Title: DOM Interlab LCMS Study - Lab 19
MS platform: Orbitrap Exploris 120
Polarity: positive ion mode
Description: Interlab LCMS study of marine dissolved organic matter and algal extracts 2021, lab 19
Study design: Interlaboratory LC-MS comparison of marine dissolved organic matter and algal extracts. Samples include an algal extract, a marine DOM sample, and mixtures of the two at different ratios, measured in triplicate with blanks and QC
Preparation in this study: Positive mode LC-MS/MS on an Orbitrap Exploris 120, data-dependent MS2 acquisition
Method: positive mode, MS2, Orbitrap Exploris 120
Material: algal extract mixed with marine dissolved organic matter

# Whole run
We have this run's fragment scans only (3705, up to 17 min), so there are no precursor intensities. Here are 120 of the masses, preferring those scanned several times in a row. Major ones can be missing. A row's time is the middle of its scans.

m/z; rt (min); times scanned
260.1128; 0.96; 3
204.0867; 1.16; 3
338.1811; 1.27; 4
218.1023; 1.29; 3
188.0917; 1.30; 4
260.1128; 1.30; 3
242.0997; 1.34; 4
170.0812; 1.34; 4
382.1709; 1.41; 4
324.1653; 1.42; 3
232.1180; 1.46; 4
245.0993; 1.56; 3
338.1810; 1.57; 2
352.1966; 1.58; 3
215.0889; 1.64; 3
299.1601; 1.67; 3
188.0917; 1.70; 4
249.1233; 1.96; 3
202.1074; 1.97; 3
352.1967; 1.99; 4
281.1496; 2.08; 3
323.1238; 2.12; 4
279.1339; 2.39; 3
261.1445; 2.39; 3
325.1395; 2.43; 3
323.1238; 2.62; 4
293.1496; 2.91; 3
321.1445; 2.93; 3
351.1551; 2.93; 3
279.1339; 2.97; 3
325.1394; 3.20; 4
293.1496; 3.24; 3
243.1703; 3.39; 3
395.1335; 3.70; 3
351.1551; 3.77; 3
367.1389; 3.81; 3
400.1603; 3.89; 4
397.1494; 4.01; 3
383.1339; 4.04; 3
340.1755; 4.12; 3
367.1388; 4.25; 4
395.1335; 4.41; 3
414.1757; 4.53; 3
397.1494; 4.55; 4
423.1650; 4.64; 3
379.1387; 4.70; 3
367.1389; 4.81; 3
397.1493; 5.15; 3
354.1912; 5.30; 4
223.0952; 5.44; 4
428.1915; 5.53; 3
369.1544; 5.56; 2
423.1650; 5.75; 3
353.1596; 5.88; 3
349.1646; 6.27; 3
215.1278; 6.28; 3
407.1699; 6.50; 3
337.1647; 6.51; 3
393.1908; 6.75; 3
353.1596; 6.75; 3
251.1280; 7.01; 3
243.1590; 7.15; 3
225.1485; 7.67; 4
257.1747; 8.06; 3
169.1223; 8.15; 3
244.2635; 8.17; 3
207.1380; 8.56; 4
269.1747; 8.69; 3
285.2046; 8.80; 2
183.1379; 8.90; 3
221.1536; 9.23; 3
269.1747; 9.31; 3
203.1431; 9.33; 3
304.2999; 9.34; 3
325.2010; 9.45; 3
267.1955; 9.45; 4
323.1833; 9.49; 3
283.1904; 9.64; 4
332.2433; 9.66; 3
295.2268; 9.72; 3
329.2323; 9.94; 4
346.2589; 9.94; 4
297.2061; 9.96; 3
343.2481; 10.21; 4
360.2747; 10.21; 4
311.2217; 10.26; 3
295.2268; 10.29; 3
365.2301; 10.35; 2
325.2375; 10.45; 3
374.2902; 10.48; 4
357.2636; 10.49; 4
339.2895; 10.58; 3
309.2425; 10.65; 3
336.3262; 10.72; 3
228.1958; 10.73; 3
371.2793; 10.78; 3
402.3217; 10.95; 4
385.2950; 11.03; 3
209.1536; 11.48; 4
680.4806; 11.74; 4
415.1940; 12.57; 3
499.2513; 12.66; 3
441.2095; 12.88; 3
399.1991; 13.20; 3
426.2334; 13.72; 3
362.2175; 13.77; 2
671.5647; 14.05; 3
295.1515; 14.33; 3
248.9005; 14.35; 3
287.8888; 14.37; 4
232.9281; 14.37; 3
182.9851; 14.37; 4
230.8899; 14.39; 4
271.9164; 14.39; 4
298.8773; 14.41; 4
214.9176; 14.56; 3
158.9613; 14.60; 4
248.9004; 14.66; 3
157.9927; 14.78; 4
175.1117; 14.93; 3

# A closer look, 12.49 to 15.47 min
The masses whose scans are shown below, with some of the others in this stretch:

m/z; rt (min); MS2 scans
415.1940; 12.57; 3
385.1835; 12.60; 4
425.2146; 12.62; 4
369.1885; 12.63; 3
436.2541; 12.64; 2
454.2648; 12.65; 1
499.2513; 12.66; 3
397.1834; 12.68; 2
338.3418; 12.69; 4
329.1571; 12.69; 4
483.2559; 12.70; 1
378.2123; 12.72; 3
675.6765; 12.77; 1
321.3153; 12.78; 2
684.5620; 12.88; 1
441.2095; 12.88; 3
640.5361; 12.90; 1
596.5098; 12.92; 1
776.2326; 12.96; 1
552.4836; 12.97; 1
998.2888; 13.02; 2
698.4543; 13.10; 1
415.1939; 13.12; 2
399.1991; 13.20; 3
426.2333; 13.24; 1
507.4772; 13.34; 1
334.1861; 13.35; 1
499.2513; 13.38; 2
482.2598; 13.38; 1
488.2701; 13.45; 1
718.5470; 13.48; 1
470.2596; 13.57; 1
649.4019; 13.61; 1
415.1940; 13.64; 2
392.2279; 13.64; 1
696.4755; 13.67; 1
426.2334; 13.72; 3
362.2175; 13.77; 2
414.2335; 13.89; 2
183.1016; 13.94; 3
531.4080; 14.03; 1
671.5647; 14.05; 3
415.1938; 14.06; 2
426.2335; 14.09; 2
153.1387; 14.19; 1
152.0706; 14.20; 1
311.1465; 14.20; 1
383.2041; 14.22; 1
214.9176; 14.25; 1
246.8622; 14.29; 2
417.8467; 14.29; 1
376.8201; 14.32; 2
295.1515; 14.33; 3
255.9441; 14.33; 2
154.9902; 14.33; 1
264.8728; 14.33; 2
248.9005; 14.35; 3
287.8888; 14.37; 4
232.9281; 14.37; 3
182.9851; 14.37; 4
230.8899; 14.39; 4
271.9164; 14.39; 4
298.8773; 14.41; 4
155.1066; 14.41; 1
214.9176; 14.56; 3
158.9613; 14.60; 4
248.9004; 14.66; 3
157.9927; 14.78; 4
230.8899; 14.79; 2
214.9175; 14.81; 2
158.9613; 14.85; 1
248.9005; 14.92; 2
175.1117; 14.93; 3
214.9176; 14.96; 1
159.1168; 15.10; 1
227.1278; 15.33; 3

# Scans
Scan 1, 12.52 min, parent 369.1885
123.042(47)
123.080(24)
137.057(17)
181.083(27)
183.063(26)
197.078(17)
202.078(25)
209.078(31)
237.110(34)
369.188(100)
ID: Likely formula C17H30O7 ([M+Na]+, ion C17H30NaO7+).
Annotated peaks:
  369.188 = precursor
  237.110 = C11H18NaO4+
  209.078 = C9H14NaO4+
  197.078 = C8H14NaO4+
  183.063 = C7H12NaO4+
  181.083 = C8H14NaO3+
  137.057 = C6H10NaO2+
  123.042 = C5H8NaO2+

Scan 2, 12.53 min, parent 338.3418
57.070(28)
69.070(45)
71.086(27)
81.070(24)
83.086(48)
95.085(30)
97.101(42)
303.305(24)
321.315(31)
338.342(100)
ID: Likely formula C22H43NO ([M+H]+, ion C22H44NO+). Likely class: Fatty Acyls.
Annotated peaks:
  338.342 = precursor
  321.315 = C22H41O+
  303.305 = C22H39+
  97.101 = C7H13+
  95.085 = C7H11+
  83.086 = C6H11+
  81.070 = C6H9+
  71.086 = C5H11+
  69.070 = C5H9+
  57.070 = C4H9+

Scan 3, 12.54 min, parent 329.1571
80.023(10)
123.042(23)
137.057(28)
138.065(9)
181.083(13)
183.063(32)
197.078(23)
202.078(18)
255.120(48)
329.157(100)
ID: Likely formula C14H26O7 ([M+Na]+, ion C14H26NaO7+).
Annotated peaks:
  329.157 = precursor
  255.120 = C11H20NaO5+
  197.078 = C8H14NaO4+
  183.063 = C7H12NaO4+
  181.083 = C8H14NaO3+
  137.057 = C6H10NaO2+
  123.042 = C5H8NaO2+

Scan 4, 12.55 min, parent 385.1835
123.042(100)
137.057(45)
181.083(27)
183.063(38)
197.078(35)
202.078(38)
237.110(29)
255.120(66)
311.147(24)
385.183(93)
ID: Candidate ion formulas, none certain: C17H30NaO8+ 0.13.

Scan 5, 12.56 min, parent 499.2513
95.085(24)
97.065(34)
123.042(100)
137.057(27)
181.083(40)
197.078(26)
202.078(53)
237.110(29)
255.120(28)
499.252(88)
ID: Likely formula C23H40O10 ([M+Na]+, ion C23H40NaO10+).
Annotated peaks:
  499.252 = precursor
  255.120 = C11H20NaO5+
  237.110 = C11H18NaO4+
  197.078 = C8H14NaO4+
  181.083 = C8H14NaO3+
  137.057 = C6H10NaO2+
  123.042 = C5H8NaO2+
  97.065 = C6H9O+
  95.085 = C7H11+

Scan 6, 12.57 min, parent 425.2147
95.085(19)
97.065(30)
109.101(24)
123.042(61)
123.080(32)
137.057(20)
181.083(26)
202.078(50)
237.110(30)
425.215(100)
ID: Tentative composition C20H34NaO8+.
Annotated peaks:
  425.215 = precursor
  237.110 = C11H18NaO4+
  181.083 = C8H14NaO3+
  137.057 = C6H10NaO2+
  123.042 = C5H8NaO2+
  109.101 = C8H13+
  97.065 = C6H9O+
  95.085 = C7H11+

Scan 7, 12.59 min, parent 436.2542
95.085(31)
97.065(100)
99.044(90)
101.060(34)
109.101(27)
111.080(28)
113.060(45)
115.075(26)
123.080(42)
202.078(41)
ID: Likely formula C20H34O9 ([M+NH4]+, ion C20H38NO9+).
Annotated peaks:
  115.075 = C6H11O2+
  113.060 = C6H9O2+
  111.080 = C7H11O+
  109.101 = C8H13+
  101.060 = C5H9O2+
  99.044 = C5H7O2+
  97.065 = C6H9O+
  95.085 = C7H11+

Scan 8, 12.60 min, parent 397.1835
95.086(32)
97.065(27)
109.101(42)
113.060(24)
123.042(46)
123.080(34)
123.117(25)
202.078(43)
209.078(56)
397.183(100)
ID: Likely formula C18H30O8 ([M+Na]+, ion C18H30NaO8+). A better scan would help confirm this.
Annotated peaks:
  397.183 = precursor
  209.078 = C9H14NaO4+
  123.117 = C9H15+
  123.042 = C5H8NaO2+
  113.060 = C6H9O2+
  109.101 = C8H13+
  97.065 = C6H9O+
  95.086 = C7H11+

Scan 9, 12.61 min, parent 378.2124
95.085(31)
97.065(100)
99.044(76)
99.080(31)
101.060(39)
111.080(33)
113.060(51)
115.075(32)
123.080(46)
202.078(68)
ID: Likely formula C17H28O8 ([M+NH4]+, ion C17H32NO8+).
Annotated peaks:
  115.075 = C6H11O2+
  113.060 = C6H9O2+
  111.080 = C7H11O+
  101.060 = C5H9O2+
  99.080 = C6H11O+
  99.044 = C5H7O2+
  97.065 = C6H9O+
  95.085 = C7H11+
Ranked candidates for C17H28O8 [M+NH4]+:
  C(OCC(COCC1CO1)(COCC1CO1)COCC1CO1)C1CO1: 0.13
  other: 0.87

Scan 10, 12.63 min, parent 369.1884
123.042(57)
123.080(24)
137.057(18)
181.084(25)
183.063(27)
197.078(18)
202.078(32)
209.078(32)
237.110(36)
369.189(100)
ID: Likely formula C17H30O7 ([M+Na]+, ion C17H30NaO7+).
Annotated peaks:
  369.189 = precursor
  237.110 = C11H18NaO4+
  209.078 = C9H14NaO4+
  197.078 = C8H14NaO4+
  183.063 = C7H12NaO4+
  181.084 = C8H14NaO3+
  137.057 = C6H10NaO2+
  123.042 = C5H8NaO2+

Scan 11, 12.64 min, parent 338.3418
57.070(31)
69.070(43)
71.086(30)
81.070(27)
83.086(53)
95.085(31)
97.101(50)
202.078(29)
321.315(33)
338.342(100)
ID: Likely formula C22H43NO ([M+H]+, ion C22H44NO+). Likely class: Fatty Acyls.
Annotated peaks:
  338.342 = precursor
  321.315 = C22H41O+
  97.101 = C7H13+
  95.085 = C7H11+
  83.086 = C6H11+
  81.070 = C6H9+
  71.086 = C5H11+
  69.070 = C5H9+
  57.070 = C4H9+

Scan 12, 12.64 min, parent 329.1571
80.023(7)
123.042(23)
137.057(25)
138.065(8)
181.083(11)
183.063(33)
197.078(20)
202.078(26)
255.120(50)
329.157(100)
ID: Likely formula C14H26O7 ([M+Na]+, ion C14H26NaO7+).
Annotated peaks:
  329.157 = precursor
  255.120 = C11H20NaO5+
  197.078 = C8H14NaO4+
  183.063 = C7H12NaO4+
  181.083 = C8H14NaO3+
  137.057 = C6H10NaO2+
  123.042 = C5H8NaO2+

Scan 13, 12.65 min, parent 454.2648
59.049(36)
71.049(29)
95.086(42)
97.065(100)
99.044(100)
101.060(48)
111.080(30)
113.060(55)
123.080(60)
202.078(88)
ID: Likely formula C20H36O10 ([M+NH4]+, ion C20H40NO10+).
Annotated peaks:
  113.060 = C6H9O2+
  111.080 = C7H11O+
  101.060 = C5H9O2+
  99.044 = C5H7O2+
  97.065 = C6H9O+
  95.086 = C7H11+
  71.049 = C4H7O+
  59.049 = C3H7O+

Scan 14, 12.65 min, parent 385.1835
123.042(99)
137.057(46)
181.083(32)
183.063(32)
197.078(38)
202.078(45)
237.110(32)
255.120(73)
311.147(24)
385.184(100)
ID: Tentative composition C17H30NaO8+.
Annotated peaks:
  385.184 = precursor
  311.147 = C14H24NaO6+
  255.120 = C11H20NaO5+
  237.110 = C11H18NaO4+
  197.078 = C8H14NaO4+
  183.063 = C7H12NaO4+
  181.083 = C8H14NaO3+
  137.057 = C6H10NaO2+
  123.042 = C5H8NaO2+

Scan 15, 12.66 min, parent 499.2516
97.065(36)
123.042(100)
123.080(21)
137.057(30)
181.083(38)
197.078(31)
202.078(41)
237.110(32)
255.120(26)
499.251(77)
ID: Likely formula C23H40O10 ([M+Na]+, ion C23H40NaO10+).
Annotated peaks:
  499.251 = precursor
  255.120 = C11H20NaO5+
  237.110 = C11H18NaO4+
  197.078 = C8H14NaO4+
  181.083 = C8H14NaO3+
  137.057 = C6H10NaO2+
  123.042 = C5H8NaO2+
  97.065 = C6H9O+

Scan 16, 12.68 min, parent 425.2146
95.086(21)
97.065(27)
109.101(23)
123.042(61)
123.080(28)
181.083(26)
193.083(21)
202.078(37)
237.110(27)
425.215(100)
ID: Tentative composition C20H34NaO8+.
Annotated peaks:
  425.215 = precursor
  237.110 = C11H18NaO4+
  193.083 = C9H14NaO3+
  181.083 = C8H14NaO3+
  123.042 = C5H8NaO2+
  109.101 = C8H13+
  97.065 = C6H9O+
  95.086 = C7H11+

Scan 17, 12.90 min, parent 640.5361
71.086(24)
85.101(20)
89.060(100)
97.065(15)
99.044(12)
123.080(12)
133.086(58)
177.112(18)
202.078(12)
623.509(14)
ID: Likely formula C34H70O9 ([M+NH4]+, ion C34H74NO9+). Likely class: Organooxygen compounds.
Annotated peaks:
  623.509 = C34H71O9+
  99.044 = C5H7O2+
  97.065 = C6H9O+
  85.101 = C6H13+
  71.086 = C5H11+

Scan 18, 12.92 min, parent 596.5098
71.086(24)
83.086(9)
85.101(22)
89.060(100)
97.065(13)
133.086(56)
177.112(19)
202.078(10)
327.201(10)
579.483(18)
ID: Likely formula C32H66O8 ([M+NH4]+, ion C32H70NO8+).
Annotated peaks:
  579.483 = C32H67O8+
  327.201 = C14H31O8+
  97.065 = C6H9O+
  85.101 = C6H13+
  83.086 = C6H11+
  71.086 = C5H11+
Ranked candidates for C32H66O8 [M+NH4]+:
  CCCCCCCCCCCCCCCCCCOCCOCCOCCOCCOCCOCCOCCO: 0.51
  other: 0.49

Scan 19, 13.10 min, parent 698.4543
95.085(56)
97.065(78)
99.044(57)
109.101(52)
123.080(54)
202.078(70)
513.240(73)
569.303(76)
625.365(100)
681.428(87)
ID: Neutral losses: NH3 to 681.428. Small ions: 109.101 C8H13+, 99.044 C5H7O2+, 97.065 C6H9O+, 95.085 C7H11+.

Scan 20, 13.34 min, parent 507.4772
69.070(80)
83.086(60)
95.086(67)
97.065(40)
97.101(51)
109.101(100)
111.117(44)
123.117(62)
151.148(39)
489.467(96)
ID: Ion formula C33H63O3+; adduct and structure open.
Annotated peaks:
  489.467 = C33H61O2+
  151.148 = C11H19+
  123.117 = C9H15+
  111.117 = C8H15+
  109.101 = C8H13+
  97.101 = C7H13+
  97.065 = C6H9O+
  95.086 = C7H11+
  83.086 = C6H11+
  69.070 = C5H9+

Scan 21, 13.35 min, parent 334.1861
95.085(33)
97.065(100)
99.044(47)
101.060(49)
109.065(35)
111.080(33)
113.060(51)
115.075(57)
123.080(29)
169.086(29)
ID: Likely formula C15H24O7 ([M+NH4]+, ion C15H28NO7+).
Annotated peaks:
  169.086 = C9H13O3+
  115.075 = C6H11O2+
  113.060 = C6H9O2+
  111.080 = C7H11O+
  109.065 = C7H9O+
  101.060 = C5H9O2+
  99.044 = C5H7O2+
  97.065 = C6H9O+
  95.085 = C7H11+

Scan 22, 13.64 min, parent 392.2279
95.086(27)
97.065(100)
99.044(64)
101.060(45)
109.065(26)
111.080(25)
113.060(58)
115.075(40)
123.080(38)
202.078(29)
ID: Likely formula C18H30O8 ([M+NH4]+, ion C18H34NO8+).
Annotated peaks:
  115.075 = C6H11O2+
  113.060 = C6H9O2+
  111.080 = C7H11O+
  109.065 = C7H9O+
  101.060 = C5H9O2+
  99.044 = C5H7O2+
  97.065 = C6H9O+
  95.086 = C7H11+
Ranked candidates for C18H30O8 [M+NH4]+:
  CC(OCC1CO1)C(OCC1CO1)C(OCC1CO1)C(C)OCC1CO1: 0.07
  C(OCC(COCC1CO1)C(COCC1CO1)COCC1CO1)C1CO1: 0.04
  other: 0.89

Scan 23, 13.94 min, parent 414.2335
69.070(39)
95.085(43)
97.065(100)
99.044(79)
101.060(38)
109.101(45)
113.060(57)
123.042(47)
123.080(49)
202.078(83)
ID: Likely formula C17H32O10 ([M+NH4]+, ion C17H36NO10+).
Annotated peaks:
  113.060 = C6H9O2+
  109.101 = C8H13+
  101.060 = C5H9O2+
  99.044 = C5H7O2+
  97.065 = C6H9O+
  95.085 = C7H11+
  69.070 = C5H9+

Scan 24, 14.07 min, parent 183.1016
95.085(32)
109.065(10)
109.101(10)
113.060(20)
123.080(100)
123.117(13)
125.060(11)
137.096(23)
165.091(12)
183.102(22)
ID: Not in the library, but it fragments like Cantharidin (CC12C(=O)OC(=O)C1(C)C1CCC2O1) offset by -13.9793 = +H2 -O. Likely C10H14O3, observed as [M+H]+. The formula is firmer than the structure.
Annotated peaks:
  183.102 = precursor
  165.091 = C10H13O2+
  137.096 = C9H13O+
  125.060 = C7H9O2+
  109.101 = C8H13+
  109.065 = C7H9O+
  95.085 = C7H11+

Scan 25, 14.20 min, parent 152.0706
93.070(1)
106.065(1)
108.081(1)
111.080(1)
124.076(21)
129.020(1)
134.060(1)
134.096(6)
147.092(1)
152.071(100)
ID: Likely formula C8H9NO2 ([M+H]+, ion C8H10NO2+).
Annotated peaks:
  152.071 = precursor
  134.060 = C8H8NO+
  124.076 = C7H10NO+
  106.065 = C7H8N+

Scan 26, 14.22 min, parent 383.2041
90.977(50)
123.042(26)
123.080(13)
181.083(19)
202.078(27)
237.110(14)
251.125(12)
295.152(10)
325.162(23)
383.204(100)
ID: No annotation.

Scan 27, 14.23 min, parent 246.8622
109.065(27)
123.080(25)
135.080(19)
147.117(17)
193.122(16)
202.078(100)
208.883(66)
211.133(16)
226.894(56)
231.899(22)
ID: Not annotated.

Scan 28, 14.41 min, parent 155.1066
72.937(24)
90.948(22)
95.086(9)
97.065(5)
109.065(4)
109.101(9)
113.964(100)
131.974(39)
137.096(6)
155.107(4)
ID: Likely formula C9H14O2 ([M+H]+, ion C9H15O2+). Some main peaks are unassigned, so the spectrum may be mixed.

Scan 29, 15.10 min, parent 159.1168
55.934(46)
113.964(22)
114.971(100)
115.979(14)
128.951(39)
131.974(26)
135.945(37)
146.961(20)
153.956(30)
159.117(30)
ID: Ion formula C12H15+; adduct and structure open. This ion alone may not settle the call. Some main peaks are unassigned, so the spectrum may be mixed.

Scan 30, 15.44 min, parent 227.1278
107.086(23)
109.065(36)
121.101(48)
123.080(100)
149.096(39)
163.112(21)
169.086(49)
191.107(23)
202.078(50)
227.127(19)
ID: Likely formula C12H18O4 ([M+H]+, ion C12H19O4+).
Annotated peaks:
  227.127 = precursor
  191.107 = C12H15O2+
  169.086 = C9H13O3+
  163.112 = C11H15O+
  149.096 = C10H13O+
  109.065 = C7H9O+
  107.086 = C8H11+

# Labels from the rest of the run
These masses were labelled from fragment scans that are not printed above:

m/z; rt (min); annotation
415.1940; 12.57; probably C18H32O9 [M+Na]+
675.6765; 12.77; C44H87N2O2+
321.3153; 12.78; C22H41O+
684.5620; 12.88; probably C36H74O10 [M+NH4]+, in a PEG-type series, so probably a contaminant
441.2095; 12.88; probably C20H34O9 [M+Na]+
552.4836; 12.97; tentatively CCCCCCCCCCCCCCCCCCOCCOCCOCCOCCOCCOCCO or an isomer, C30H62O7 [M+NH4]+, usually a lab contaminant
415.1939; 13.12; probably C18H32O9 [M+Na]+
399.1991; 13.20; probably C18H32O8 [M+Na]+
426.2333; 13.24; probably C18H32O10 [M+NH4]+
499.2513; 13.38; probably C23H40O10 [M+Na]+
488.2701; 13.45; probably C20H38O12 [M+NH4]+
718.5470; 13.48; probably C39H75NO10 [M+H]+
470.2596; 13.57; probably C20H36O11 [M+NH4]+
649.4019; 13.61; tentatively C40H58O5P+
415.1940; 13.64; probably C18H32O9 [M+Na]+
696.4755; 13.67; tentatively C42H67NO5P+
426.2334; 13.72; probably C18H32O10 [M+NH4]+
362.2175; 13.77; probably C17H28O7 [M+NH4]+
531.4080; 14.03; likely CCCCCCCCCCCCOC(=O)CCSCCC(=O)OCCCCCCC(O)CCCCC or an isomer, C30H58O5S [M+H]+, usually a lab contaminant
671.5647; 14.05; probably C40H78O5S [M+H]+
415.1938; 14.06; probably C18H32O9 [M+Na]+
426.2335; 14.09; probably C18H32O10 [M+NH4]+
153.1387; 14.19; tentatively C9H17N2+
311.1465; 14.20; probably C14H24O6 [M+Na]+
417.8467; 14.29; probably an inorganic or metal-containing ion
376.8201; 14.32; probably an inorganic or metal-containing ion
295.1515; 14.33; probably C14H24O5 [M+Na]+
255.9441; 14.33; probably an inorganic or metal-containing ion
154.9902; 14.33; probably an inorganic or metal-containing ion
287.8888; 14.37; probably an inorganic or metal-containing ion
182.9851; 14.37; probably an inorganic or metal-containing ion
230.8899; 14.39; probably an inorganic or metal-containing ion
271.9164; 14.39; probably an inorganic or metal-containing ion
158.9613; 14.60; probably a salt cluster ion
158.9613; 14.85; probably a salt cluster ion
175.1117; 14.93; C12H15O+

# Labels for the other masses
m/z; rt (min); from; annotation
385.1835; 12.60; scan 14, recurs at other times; tentatively C17H30NaO8+ (perhaps background, or a peak's tail)
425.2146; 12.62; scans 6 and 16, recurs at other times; tentatively C20H34NaO8+ (perhaps background, or a peak's tail)
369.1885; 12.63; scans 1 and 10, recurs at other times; probably C17H30O7 [M+Na]+ (perhaps background, or a peak's tail)
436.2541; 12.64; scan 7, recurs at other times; probably C20H34O9 [M+NH4]+ (perhaps background, or a peak's tail)
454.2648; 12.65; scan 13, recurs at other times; probably C20H36O10 [M+NH4]+ (perhaps background, or a peak's tail)
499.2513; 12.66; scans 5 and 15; probably C23H40O10 [M+Na]+
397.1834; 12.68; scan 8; probably C18H30O8 [M+Na]+
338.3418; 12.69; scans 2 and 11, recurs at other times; probably C22H43NO [M+H]+ (perhaps background, or a peak's tail)
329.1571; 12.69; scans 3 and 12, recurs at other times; probably C14H26O7 [M+Na]+ (perhaps background, or a peak's tail)
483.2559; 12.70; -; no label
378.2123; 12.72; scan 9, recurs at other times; probably C17H28O8 [M+NH4]+ (perhaps background, or a peak's tail)
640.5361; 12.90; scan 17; probably C34H70O9 [M+NH4]+, in a PEG-type series, so probably a contaminant
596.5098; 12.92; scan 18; probably C32H66O8 [M+NH4]+, in a PEG-type series, so probably a contaminant
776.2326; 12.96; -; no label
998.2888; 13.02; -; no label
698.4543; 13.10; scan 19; no label
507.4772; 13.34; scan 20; C33H63O3+
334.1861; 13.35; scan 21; probably C15H24O7 [M+NH4]+
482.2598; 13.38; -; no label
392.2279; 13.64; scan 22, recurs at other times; probably C18H30O8 [M+NH4]+ (perhaps background, or a peak's tail)
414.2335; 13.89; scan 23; probably C17H32O10 [M+NH4]+
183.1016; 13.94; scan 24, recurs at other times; probably C10H14O3 [M+H]+ (perhaps background, or a peak's tail)
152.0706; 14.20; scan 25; probably C8H9NO2 [M+H]+
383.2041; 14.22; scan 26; no label
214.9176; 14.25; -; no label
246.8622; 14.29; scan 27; no label
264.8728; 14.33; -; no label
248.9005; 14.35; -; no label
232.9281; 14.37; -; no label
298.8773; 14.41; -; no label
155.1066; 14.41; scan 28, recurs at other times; probably C9H14O2 [M+H]+ (the spectrum may be mixed) (perhaps background, or a peak's tail)
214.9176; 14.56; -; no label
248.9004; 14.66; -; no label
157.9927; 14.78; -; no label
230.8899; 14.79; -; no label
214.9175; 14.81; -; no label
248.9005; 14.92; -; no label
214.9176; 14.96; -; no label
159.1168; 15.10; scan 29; probably C12H15+ (the spectrum may be mixed)
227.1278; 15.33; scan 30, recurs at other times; probably C12H18O4 [M+H]+ (perhaps background, or a peak's tail)